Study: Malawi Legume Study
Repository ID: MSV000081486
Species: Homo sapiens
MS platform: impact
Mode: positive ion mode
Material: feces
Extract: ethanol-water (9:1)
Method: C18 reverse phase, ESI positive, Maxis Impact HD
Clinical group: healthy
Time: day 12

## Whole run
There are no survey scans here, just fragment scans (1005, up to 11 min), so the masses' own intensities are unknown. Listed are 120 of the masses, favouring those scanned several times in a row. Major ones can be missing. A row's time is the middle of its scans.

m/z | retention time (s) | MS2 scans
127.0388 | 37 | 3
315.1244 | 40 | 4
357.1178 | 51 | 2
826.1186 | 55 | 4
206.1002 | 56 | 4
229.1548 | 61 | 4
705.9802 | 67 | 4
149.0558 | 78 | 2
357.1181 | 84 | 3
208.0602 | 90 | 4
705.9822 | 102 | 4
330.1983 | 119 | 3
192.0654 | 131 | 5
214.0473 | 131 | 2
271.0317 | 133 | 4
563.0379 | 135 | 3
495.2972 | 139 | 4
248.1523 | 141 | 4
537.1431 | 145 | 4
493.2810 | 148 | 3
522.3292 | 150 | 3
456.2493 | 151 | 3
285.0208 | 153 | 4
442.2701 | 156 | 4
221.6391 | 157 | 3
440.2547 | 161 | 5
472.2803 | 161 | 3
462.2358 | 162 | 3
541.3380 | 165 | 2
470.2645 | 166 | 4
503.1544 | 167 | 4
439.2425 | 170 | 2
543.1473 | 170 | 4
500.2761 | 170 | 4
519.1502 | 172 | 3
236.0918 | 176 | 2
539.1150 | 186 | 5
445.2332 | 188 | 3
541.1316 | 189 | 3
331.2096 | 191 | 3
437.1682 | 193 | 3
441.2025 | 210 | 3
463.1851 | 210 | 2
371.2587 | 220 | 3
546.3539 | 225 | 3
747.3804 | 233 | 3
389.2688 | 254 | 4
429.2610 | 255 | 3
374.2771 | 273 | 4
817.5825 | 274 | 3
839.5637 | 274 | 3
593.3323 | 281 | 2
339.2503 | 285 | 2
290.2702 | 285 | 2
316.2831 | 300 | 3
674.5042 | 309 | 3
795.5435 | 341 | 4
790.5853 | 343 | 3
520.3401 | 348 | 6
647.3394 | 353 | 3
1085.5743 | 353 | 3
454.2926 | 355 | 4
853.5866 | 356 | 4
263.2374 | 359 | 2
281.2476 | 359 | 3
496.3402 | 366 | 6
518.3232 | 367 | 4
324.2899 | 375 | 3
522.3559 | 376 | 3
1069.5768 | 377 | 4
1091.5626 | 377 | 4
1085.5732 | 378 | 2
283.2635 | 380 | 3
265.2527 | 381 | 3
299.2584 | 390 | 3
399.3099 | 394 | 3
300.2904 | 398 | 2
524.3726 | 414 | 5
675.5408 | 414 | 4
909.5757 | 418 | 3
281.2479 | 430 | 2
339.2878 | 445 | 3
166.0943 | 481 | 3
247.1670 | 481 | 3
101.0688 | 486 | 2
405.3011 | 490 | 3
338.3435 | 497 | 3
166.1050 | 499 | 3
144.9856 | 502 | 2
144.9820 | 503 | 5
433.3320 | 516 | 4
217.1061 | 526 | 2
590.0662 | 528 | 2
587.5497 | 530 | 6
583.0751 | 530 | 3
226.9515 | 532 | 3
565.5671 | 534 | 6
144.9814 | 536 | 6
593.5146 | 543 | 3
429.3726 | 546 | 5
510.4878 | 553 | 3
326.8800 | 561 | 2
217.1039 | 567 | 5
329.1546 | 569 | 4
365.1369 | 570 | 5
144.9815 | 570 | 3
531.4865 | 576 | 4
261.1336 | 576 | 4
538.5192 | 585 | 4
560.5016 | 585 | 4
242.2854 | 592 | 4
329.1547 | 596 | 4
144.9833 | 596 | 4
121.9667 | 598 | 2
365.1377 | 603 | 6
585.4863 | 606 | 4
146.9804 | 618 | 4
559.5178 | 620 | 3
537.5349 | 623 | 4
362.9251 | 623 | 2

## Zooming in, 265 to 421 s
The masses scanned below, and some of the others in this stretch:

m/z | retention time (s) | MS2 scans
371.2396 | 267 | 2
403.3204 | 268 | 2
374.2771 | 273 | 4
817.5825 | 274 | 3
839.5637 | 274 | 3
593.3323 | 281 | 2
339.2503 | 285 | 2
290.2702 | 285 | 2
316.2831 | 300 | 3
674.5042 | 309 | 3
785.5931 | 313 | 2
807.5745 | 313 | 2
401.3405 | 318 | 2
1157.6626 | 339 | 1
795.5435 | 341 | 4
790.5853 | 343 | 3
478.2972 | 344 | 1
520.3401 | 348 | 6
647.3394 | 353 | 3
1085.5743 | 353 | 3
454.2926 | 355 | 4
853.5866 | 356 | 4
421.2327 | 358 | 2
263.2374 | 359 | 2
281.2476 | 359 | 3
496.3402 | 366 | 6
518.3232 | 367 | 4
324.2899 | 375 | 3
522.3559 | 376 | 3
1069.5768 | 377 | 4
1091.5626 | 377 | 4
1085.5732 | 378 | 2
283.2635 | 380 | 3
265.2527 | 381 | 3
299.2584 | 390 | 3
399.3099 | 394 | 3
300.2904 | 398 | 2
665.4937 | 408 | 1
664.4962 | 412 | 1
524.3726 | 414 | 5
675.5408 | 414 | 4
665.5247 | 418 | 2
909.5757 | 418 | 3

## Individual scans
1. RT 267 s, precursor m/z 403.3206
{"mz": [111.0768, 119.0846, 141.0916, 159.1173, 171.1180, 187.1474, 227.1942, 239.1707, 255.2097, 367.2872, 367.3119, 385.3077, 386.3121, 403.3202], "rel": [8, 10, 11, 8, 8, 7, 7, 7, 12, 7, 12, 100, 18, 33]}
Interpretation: The ion is C26H43O3+.
Peak formulas, by exact mass:
- 119.0846 C9H11+
- 141.0916 C8H13O2+
- 159.1173 C12H15+
- 187.1474 C14H19+
- 255.2097 C19H27+
- 385.3077 C26H41O2+
- 403.3202 precursor

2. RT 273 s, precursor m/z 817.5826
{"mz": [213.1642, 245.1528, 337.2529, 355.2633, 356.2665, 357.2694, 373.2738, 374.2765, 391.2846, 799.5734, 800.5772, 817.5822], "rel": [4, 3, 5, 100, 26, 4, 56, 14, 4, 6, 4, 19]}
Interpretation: The ion is C48H81O10+. Class: Steroids and steroid derivatives.
Peak formulas, by exact mass:
- 337.2529 C24H33O+
- 355.2633 C24H35O2+
- 373.2738 C24H37O3+
- 391.2846 C24H39O4+
- 799.5734 C48H79O9+
- 817.5822 precursor

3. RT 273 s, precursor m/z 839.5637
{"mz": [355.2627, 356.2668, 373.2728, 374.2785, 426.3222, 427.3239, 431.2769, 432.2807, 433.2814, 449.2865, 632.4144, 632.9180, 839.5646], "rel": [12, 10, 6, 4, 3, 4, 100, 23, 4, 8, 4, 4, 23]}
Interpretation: The ion is C48H80NaO10+.

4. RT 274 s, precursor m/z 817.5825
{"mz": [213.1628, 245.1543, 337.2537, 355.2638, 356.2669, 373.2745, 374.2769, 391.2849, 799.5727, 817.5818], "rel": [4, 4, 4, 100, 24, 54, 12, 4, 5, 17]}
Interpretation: The ion is C48H81O10+. Class: Steroids and steroid derivatives.
Peak formulas, by exact mass:
- 337.2537 C24H33O+
- 355.2638 C24H35O2+
- 373.2745 C24H37O3+
- 799.5727 C48H79O9+
- 817.5818 precursor

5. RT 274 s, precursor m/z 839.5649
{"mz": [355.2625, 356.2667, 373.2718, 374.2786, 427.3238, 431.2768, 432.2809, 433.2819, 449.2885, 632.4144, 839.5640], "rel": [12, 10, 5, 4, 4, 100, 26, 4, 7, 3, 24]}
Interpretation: The ion is C48H80NaO10+.

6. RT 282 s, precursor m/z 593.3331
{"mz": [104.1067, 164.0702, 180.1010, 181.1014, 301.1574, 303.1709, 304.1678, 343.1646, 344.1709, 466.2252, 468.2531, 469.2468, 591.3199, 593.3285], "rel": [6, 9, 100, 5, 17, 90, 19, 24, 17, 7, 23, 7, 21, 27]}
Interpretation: Ion C33H45N4O6+, likely [M+H]+ of C33H44N4O6; structure open.
Structure candidates for C33H44N4O6 [M+H]+, most likely first:
- Urobilinogen, CCC1=C(C)C(Cc2[nH]c(Cc3[nH]c(CC4NC(=O)C(C)=C4CC)c(C)c3CCC(=O)O)c(CCC(=O)O)c2C)NC1=O 0.47
- CCC1=C(C)C(Cc2[nH]c(Cc3[nH]c(CC4NC(=O)C(CC)=C4C)c(C)c3CCC(=O)O)c(CCC(=O)O)c2C)NC1=O 0.14
- not listed 0.39
Peak formulas, by exact mass:
- 104.1067 C5H14NO+
- 164.0702 C9H10NO2+
- 180.1010 C10H14NO2+
- 301.1574 C22H21O+
- 303.1709 C17H23N2O3+
- 343.1646 C19H23N2O4+
- 468.2531 C31H34NO3+
- 593.3285 precursor

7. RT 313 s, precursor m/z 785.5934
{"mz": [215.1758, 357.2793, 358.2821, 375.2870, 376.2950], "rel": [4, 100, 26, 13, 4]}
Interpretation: The ion is C48H81O8+. Class: Steroids and steroid derivatives.
Peak formulas, by exact mass:
- 357.2793 C24H37O2+
- 375.2870 C24H39O3+

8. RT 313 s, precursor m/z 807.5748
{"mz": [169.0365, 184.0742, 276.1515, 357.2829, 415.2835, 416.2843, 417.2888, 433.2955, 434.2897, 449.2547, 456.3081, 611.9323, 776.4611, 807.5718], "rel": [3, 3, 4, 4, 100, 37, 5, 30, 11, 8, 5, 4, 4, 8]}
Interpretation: The ion is C48H80NaO8+. Class: Steroids and steroid derivatives.
Peak formulas, by exact mass:
- 433.2955 C26H41O5+
- 449.2547 C25H37O7+
- 807.5718 precursor

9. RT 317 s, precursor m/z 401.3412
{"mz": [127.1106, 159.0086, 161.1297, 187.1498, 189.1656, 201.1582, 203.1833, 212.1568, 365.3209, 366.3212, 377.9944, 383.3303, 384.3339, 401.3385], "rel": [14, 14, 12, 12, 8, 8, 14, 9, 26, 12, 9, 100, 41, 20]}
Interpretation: The ion is C27H45O2+.
Structure candidates for C27H44O2 [M+H]+, most likely first:
- alfacalcidol, C=C1C(=CC=C2CCCC3(C)C2CCC3C(C)CCCC(C)C)CC(O)CC1O 0.34
- cholesta-5,7-dien-3beta,25-diol, CC(CCCC(C)(C)O)C1CCC2C3=CC=C4CC(O)CCC4(C)C3CCC21C 0.08
- not listed 0.58
Peak formulas, by exact mass:
- 127.1106 C8H15O+
- 365.3209 C27H41+
- 383.3303 C27H43O+
- 401.3385 precursor

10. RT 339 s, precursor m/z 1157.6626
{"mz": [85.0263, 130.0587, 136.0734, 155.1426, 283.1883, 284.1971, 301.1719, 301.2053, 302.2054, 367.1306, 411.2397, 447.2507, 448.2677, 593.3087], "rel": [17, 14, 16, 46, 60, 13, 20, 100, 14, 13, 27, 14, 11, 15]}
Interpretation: Ion formula probably C60H100N2NaO14P2+. This ion alone may not settle the call.
Peak formulas, by exact mass:
- 85.0263 C2H6NaO2+
- 136.0734 C6H11NNaO+
- 155.1426 C10H19O+

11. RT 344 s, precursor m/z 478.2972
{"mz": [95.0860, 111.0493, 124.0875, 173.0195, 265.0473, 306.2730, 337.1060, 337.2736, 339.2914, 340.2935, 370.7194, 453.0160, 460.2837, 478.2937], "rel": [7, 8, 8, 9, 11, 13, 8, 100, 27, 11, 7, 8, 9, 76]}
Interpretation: The ion is C23H45NO7P+. A better scan would help confirm this.
Peak formulas, by exact mass:
- 95.0860 C7H11+
- 173.0195 C3H10O6P+
- 265.0473 C9H14O7P+
- 337.2736 C21H37O3+
- 339.2914 C21H39O3+
- 460.2837 C23H43NO6P+
- 478.2937 precursor

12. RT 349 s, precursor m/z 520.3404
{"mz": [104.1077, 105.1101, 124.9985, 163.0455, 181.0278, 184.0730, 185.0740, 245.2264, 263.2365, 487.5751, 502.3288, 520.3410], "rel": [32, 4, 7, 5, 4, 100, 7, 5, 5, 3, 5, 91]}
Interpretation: [M+H]+ of LPC 18:2, C26H50NO7P (rule-based lipid annotation).
Peak formulas, by exact mass:
- 104.1077 C5H14NO+
- 124.9985 C2H6O4P+
- 184.0730 C5H15NO4P+
- 245.2264 C18H29+
- 263.2365 C18H31O+
- 502.3288 C26H49NO6P+
- 520.3410 precursor

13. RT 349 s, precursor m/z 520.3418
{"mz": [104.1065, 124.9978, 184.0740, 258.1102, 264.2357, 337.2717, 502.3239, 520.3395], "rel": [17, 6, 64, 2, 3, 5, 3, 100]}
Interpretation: Fragments are those of a lysophosphatidylcholine. Mass fits LPC 18:2, C26H50NO7P, as [M+H]+.
Peak formulas, by exact mass:
- 104.1065 C5H14NO+
- 337.2717 C21H37O3+
- 520.3395 precursor

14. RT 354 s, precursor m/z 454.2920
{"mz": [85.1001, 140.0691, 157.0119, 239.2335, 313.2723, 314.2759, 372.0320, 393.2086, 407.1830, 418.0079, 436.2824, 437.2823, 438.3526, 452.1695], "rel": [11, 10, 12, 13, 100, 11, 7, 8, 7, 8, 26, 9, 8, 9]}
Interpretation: Lipid: LPE 16:0 (C21H44NO7P, [M+H]+). The spectrum gives chain length, not branching or attachment site.
Peak formulas, by exact mass:
- 85.1001 C6H13+
- 140.0691 C7H10NO2+
- 313.2723 C19H37O3+
- 436.2824 C21H43NO6P+

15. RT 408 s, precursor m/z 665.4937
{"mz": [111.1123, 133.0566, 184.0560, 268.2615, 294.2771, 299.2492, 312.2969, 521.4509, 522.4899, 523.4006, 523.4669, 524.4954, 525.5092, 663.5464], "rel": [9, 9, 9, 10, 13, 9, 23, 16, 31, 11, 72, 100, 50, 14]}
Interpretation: Not annotated.

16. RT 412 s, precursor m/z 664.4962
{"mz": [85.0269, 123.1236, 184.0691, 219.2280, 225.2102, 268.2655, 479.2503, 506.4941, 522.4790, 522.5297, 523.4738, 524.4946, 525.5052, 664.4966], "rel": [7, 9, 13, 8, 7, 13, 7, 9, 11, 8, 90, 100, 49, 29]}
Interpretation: Ion formula probably C35H71NO8P+. A better scan would help confirm this.
Peak formulas, by exact mass:
- 506.4941 C33H64NO2+
- 523.4738 C33H63O4+
- 664.4966 precursor

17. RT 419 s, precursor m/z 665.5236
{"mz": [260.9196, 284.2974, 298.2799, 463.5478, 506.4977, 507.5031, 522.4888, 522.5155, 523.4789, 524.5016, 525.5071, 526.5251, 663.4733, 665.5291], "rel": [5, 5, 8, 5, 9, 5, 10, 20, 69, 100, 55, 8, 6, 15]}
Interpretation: Ion formula probably C35H74N2O7P+.
Peak formulas, by exact mass:
- 522.4888 C33H64NO3+
- 523.4789 C32H63N2O3+
- 524.5016 C33H66NO3+
- 665.5291 precursor

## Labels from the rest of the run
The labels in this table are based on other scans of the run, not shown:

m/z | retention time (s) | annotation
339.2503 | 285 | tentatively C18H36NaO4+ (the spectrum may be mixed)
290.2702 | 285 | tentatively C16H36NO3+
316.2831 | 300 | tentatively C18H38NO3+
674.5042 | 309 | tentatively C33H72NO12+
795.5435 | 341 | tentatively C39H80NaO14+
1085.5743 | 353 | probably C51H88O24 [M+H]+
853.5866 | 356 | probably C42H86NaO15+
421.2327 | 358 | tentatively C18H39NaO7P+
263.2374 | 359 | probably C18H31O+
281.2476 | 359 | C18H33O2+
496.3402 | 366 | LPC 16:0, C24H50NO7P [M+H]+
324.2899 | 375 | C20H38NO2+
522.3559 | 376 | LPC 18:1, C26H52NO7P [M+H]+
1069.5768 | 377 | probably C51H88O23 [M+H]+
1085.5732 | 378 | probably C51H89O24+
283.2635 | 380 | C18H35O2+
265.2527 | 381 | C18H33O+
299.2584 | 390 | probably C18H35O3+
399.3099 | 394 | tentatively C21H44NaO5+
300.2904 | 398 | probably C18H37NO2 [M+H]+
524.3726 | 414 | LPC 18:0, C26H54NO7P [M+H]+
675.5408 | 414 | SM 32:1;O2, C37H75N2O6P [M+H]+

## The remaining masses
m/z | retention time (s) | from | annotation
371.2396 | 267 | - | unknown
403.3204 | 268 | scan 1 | C26H43O3+
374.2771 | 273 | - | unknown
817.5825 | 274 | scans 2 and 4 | C48H81O10+
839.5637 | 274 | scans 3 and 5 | C48H80NaO10+
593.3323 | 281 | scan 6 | probably C33H44N4O6 [M+H]+
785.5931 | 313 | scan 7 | C48H81O8+
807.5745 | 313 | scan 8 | C48H80NaO8+
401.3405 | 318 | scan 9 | C27H45O2+
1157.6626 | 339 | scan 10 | tentatively C60H100N2NaO14P2+
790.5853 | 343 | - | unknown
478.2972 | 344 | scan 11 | probably C23H45NO7P+
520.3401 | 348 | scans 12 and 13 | LPC 18:2, C26H50NO7P [M+H]+
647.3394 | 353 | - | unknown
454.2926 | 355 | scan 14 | LPE 16:0, C21H44NO7P [M+H]+
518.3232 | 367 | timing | probably [M+Na]+ of the molecule that gives 496.3402 (LPC 16:0)
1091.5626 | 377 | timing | probably [M+Na]+ of the molecule that gives 1069.5768 (C51H88O23)
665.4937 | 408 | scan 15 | unknown
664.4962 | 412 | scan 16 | tentatively C35H71NO8P+
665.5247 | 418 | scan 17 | tentatively C35H74N2O7P+
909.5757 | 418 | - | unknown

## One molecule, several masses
- At 366 s, 2 masses probably come from one molecule, LPC 16:0 (C24H50NO7P): 496.3402 [M+H]+ and 518.3232 [M+Na]+.
- At 377 s, 2 masses probably come from one molecule, C51H88O23: 1069.5768 [M+H]+ and 1091.5626 [M+Na]+.